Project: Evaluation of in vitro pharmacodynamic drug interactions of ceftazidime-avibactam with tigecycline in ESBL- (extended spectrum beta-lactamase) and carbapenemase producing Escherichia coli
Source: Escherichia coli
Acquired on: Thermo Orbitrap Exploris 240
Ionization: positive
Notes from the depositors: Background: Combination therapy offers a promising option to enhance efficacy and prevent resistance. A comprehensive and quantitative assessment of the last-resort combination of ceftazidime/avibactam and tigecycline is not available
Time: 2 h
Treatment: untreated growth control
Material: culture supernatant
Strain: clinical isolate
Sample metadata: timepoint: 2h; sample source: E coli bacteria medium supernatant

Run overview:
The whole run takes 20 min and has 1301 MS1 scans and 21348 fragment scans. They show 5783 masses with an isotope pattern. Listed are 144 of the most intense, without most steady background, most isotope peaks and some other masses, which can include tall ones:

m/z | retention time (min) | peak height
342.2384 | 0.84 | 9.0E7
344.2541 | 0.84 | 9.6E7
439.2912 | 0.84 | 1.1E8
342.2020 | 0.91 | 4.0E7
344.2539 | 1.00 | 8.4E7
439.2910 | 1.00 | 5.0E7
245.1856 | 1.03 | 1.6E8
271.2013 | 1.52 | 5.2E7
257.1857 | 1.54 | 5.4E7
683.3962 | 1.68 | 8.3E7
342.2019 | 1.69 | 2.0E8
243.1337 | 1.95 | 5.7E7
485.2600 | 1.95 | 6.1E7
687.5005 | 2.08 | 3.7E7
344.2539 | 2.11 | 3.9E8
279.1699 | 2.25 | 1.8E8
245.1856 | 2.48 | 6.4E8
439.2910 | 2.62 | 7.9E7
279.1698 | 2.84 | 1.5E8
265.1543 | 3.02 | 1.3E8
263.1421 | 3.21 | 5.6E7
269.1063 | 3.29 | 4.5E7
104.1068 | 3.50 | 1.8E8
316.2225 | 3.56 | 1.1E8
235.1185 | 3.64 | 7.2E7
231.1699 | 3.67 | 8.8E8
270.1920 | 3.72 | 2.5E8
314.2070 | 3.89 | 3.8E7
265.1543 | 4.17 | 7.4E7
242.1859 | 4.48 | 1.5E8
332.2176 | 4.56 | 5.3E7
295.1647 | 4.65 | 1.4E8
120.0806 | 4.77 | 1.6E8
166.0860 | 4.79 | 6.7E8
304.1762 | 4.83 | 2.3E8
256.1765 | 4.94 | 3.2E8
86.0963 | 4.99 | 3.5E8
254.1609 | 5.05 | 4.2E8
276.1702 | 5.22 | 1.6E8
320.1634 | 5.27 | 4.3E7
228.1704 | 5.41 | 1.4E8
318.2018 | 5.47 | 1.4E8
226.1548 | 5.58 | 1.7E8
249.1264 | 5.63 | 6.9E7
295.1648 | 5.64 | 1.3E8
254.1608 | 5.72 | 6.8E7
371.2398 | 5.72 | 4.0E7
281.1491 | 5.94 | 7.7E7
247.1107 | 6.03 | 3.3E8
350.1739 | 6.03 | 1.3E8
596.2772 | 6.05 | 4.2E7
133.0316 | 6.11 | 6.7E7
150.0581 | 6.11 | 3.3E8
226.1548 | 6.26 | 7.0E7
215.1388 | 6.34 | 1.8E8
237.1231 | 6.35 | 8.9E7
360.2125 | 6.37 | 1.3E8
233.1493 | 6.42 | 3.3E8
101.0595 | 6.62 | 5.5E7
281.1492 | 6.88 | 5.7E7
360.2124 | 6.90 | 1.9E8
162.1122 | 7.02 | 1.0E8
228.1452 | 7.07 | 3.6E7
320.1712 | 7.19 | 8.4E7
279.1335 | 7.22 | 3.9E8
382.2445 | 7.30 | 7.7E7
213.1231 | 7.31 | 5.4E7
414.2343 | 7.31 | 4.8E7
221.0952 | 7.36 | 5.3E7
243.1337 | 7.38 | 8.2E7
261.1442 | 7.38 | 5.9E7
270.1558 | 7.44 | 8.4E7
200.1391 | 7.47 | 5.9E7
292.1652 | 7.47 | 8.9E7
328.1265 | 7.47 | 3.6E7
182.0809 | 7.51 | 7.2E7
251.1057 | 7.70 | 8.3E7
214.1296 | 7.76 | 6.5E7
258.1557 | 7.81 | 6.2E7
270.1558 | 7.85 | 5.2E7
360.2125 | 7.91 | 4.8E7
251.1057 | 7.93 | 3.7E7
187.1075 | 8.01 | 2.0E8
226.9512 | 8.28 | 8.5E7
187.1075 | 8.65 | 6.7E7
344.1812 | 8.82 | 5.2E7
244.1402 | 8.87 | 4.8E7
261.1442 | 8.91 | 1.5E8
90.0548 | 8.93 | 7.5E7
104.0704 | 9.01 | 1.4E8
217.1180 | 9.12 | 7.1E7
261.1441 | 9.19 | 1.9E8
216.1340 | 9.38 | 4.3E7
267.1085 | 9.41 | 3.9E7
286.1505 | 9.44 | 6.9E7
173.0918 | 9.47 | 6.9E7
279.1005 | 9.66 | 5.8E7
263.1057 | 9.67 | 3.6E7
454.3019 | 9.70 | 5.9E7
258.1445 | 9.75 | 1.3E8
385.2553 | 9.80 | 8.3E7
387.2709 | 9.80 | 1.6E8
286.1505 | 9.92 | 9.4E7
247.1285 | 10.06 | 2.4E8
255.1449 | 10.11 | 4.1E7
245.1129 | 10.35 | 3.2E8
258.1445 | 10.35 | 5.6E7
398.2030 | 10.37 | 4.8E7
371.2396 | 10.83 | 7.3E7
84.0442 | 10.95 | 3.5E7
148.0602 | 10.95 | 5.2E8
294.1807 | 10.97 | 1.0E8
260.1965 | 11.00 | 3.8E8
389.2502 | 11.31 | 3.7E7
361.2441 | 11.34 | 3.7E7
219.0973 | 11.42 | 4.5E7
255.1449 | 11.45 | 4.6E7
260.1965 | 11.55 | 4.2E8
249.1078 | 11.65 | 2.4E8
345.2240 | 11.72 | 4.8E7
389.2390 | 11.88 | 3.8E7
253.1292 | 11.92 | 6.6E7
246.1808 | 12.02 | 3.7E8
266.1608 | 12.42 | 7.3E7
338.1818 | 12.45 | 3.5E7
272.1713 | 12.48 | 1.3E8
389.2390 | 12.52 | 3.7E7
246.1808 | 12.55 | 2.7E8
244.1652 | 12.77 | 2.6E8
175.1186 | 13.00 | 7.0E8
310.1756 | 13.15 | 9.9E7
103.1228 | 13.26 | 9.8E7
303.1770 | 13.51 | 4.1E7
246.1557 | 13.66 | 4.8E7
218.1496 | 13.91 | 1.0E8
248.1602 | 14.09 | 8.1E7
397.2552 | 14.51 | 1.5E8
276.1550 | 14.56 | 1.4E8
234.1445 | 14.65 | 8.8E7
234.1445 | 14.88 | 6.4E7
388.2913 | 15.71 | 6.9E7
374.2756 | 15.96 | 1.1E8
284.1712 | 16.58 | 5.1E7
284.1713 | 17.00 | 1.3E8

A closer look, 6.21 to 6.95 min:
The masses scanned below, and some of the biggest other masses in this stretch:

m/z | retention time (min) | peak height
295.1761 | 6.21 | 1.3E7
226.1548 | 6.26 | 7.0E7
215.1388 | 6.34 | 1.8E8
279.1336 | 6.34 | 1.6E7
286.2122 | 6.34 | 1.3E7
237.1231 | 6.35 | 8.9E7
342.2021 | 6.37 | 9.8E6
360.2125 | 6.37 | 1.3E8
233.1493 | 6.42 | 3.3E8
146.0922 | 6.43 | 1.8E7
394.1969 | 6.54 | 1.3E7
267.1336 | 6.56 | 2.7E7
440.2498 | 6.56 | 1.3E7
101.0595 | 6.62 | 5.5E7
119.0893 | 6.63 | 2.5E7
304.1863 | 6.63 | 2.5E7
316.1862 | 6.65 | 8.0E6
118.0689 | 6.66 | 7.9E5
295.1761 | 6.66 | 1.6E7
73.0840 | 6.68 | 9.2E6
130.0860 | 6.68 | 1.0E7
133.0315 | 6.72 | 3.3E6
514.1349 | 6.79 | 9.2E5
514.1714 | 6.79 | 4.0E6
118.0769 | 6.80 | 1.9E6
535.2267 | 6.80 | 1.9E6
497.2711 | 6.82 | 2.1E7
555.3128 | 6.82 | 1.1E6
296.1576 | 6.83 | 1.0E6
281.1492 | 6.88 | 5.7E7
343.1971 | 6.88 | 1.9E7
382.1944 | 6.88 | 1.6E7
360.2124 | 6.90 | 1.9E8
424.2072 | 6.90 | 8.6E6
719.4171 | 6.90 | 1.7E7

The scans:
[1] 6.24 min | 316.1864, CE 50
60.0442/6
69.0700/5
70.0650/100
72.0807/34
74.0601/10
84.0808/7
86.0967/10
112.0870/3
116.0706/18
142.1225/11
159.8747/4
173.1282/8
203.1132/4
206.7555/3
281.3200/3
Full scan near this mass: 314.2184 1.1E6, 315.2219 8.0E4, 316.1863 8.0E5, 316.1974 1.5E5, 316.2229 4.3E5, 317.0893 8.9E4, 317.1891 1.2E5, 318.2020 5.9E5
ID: Likely formula C14H25N3O5 ([M+H]+, ion C14H26N3O5+). Class: Carboxylic acids and derivatives.
Ranked candidates for C14H25N3O5 [M+H]+: Thr-Val-Pro, CC(C)C(NC(=O)C(N)C(C)O)C(=O)N1CCCC1C(=O)O, p=0.20; other, p=0.80
Assigned peaks: 173.1282 C8H17N2O2+ (loss of C6H9NO3); 142.1225 C8H16NO+ (loss of C6H10N2O4); 116.0706 C5H10NO2+; 86.0967 C5H12N+; 84.0808 C5H10N+; 74.0601 C3H8NO+; 72.0807 C4H10N+; 70.0650 C4H8N+; 69.0700 C5H9+; 60.0442 C2H6NO+

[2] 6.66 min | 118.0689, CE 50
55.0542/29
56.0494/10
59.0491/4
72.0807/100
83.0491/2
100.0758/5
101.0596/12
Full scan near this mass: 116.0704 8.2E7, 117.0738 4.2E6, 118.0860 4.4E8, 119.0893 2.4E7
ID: Fragments with one fitting formula: 72.0807 C4H10N+, 56.0494 C3H6N+, 55.0542 C4H7+. The spectrum may be mixed.

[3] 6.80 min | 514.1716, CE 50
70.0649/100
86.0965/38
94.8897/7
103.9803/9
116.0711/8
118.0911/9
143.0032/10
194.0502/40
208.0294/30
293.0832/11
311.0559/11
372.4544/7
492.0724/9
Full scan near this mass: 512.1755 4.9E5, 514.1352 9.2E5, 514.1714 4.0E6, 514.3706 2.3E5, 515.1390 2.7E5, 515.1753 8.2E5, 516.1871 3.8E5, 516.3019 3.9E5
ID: Fragments with one fitting formula: 86.0965 C5H12N+, 70.0649 C4H8N+.

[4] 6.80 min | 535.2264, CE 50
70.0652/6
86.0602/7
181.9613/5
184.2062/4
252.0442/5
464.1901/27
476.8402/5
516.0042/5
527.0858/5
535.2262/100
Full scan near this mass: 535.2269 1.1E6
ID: [M+K]+ of C22H36N6O7; a weak lead is CC(NC(=O)C1CCCN1C(=O)CNC(=O)C(NC(=O)C1CCCN1C(=O)CN)C(C)C)C(=O)O or something close to it. This ion alone may not settle the call.
Assigned peaks: 535.2262 C22H36KN6O7+ (precursor); 464.1901 C19H31KN5O6+ (loss of C3H5NO); 184.2062 C12H26N+; 181.9613 C5H3KO5+•; 86.0602 C4H8NO+; 70.0652 C4H8N+

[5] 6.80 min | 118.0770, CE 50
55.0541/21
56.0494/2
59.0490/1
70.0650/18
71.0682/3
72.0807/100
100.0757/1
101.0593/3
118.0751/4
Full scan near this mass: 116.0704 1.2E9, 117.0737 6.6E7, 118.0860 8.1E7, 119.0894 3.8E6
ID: Fragments with one fitting formula: 55.0541 C4H7+. The spectrum may be mixed.

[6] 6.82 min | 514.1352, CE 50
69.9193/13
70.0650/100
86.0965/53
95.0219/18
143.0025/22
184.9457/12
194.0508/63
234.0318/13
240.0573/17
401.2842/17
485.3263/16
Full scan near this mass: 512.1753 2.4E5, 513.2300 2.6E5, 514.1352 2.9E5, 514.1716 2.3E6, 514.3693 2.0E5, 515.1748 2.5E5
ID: Fragments with one fitting formula: 86.0965 C5H12N+, 70.0650 C4H8N+. The spectrum may be mixed.

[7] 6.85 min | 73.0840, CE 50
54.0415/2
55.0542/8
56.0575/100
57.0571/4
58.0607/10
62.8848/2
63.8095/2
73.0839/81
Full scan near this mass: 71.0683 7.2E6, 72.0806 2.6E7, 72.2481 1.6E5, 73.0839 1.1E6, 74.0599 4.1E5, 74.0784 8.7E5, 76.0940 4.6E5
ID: Ion formula C4H10N+; adduct and structure open. The selected precursor is its M+1 isotope peak.

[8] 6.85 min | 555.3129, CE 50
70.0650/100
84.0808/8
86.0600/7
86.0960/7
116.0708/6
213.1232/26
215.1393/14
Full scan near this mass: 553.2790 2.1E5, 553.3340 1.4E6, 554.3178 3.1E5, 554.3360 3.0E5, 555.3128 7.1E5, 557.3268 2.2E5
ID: Best ion formula, uncertain: C25H43N6O8+.
Assigned peaks: 215.1393 C10H19N2O3+; 213.1232 C10H17N2O3+; 116.0708 C5H10NO2+; 86.0960 C5H12N+; 86.0600 C4H8NO+; 84.0808 C5H10N+; 70.0650 C4H8N+

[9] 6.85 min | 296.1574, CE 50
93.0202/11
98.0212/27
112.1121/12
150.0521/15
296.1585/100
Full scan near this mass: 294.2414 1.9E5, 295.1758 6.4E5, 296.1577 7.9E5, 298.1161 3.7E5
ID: [M+Na]+ of C12H23N3O4; a weak lead is Val-Val-Gly, CC(C)C(N)C(=O)NC(C(=O)NCC(=O)O)C(C)C or something close to it. This ion alone may not settle the call.
Assigned peaks: 296.1585 C12H23N3NaO4+ (precursor); 150.0521 C6H9NNaO2+ (loss of C6H14N2O2); 112.1121 C7H14N+ (loss of C5H9N2NaO4); 98.0212 C2H5NNaO2+ (loss of C10H18N2O2); 93.0202 C5H3NO+•

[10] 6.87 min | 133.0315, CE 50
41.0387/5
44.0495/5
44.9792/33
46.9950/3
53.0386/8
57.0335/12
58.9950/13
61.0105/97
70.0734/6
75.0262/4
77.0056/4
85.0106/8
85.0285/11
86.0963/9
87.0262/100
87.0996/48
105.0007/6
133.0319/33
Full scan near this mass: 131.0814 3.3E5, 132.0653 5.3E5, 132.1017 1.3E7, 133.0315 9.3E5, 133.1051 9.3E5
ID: Likely formula C5H8O2S ([M+H]+, ion C5H9O2S+).
Ranked candidates for C5H8O2S [M+H]+: 3-methylsulfanyloxolan-2-one, CSC1CCOC1=O, p=0.19; other, p=0.81
Assigned peaks: 133.0319 C5H9O2S+ (precursor); 105.0007 C3H5O2S+ (loss of C2H4); 87.0262 C4H7S+ (loss of CH2O2); 85.0285 C4H5O2+ (loss of CH4S); 85.0106 C4H5S+ (loss of CH4O2); 77.0056 C2H5OS+ (loss of C3H4O); 61.0105 C2H5S+ (loss of C3H4O2); 58.9950 C2H3S+ (loss of C3H6O2); 57.0335 C3H5O+ (loss of C2H4OS); 53.0386 C4H5+ (loss of CH4O2S); 44.9792 CHS+ (loss of C4H8O2); 41.0387 C3H5+ (loss of C2H4O2S)

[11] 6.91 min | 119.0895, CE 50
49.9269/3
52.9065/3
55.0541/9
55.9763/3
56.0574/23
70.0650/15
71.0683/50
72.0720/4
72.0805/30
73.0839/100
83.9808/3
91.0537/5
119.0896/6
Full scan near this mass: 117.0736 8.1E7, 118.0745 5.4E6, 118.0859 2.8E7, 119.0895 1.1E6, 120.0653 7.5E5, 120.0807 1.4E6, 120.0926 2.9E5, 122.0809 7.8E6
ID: Ion formula C5H12NO2+; adduct and structure open. The selected precursor is its M+1 isotope peak.

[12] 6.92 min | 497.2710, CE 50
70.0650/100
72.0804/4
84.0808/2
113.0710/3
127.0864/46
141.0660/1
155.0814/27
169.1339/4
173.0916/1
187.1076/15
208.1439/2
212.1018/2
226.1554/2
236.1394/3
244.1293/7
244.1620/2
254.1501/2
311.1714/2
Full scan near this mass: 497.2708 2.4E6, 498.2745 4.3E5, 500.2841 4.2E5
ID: Appears at about the same time as scan 4, and the two masses fit one molecule, C22H36N6O7, as [M+K]+ there and [M+H]+ here. [M+H]+ of C22H36N6O7; a weak lead is CC(NC(=O)C1CCCN1C(=O)CNC(=O)C(NC(=O)C1CCCN1C(=O)CN)C(C)C)C(=O)O or something close to it. Class: Polypeptides.
Assigned peaks: 244.1293 C10H18N3O4+; 187.1076 C8H15N2O3+; 155.0814 C7H11N2O2+; 127.0864 C6H11N2O+; 72.0804 C4H10N+; 70.0650 C4H8N+

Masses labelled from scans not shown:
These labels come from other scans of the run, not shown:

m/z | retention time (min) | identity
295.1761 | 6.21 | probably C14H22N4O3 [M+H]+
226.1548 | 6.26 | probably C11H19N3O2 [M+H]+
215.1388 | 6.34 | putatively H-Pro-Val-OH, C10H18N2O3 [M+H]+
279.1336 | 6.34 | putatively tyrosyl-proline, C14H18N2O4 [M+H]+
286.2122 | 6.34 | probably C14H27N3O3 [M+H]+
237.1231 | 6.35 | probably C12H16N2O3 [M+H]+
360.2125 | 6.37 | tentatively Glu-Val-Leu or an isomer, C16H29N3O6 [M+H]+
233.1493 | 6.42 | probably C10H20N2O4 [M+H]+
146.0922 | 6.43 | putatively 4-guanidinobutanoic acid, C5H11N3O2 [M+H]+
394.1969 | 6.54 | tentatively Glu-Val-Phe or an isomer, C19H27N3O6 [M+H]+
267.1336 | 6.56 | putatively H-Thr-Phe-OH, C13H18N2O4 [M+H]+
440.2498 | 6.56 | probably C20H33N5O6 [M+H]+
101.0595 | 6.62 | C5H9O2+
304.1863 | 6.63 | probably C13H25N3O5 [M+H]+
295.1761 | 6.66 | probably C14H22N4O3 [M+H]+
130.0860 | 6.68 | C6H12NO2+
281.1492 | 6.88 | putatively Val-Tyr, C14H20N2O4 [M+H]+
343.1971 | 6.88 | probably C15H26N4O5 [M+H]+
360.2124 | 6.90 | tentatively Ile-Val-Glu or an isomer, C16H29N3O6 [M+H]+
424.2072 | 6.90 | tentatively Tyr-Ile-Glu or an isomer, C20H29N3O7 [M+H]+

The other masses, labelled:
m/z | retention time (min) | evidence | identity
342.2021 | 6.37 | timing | probably [M+H-H2O]+ of the molecule that gives 360.2125 (tentatively Glu-Val-Leu or an isomer)
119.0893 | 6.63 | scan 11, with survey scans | probably an isotope peak of 118.0860
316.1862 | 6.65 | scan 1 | probably C14H25N3O5 [M+H]+
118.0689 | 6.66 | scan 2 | no label
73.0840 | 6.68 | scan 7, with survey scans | probably an isotope peak of 72.0806
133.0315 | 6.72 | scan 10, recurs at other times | probably C5H8O2S [M+H]+ (perhaps background, or a peak's tail)
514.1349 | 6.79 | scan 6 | no label
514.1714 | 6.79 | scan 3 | no label
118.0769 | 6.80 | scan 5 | no label
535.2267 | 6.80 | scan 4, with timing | probably [M+K]+ of the molecule that gives 497.2711 (C22H36N6O7)
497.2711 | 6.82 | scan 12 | tentatively CC(NC(=O)C1CCCN1C(=O)CNC(=O)C(NC(=O)C1CCCN1C(=O)CN)C(C)C)C(=O)O or an isomer, C22H36N6O7 [M+H]+
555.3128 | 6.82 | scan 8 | tentatively C25H43N6O8+
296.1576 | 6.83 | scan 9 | tentatively Val-Val-Gly or an isomer, C12H23N3O4 [M+Na]+
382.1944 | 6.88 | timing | probably [M+Na]+ of the molecule that gives 360.2124 (tentatively Ile-Val-Glu or an isomer)
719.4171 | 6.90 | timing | probably [2M+H]+ of the molecule that gives 360.2124 (tentatively Ile-Val-Glu or an isomer)

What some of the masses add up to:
- At 6.37 min, 2 masses probably come from one molecule, tentatively Glu-Val-Leu or an isomer (C16H29N3O6): 360.2125 [M+H]+ and 342.2021 [M+H-H2O]+.
- At 6.82 min, 2 masses probably come from one molecule, tentatively CC(NC(=O)C1CCCN1C(=O)CNC(=O)C(NC(=O)C1CCCN1C(=O)CN)C(C)C)C(=O)O or an isomer (C22H36N6O7): 497.2711 [M+H]+ and 535.2267 [M+K]+.
- At 6.90 min, 3 masses probably come from one molecule, tentatively Ile-Val-Glu or an isomer (C16H29N3O6): 360.2124 [M+H]+, 382.1944 [M+Na]+ and 719.4171 [2M+H]+.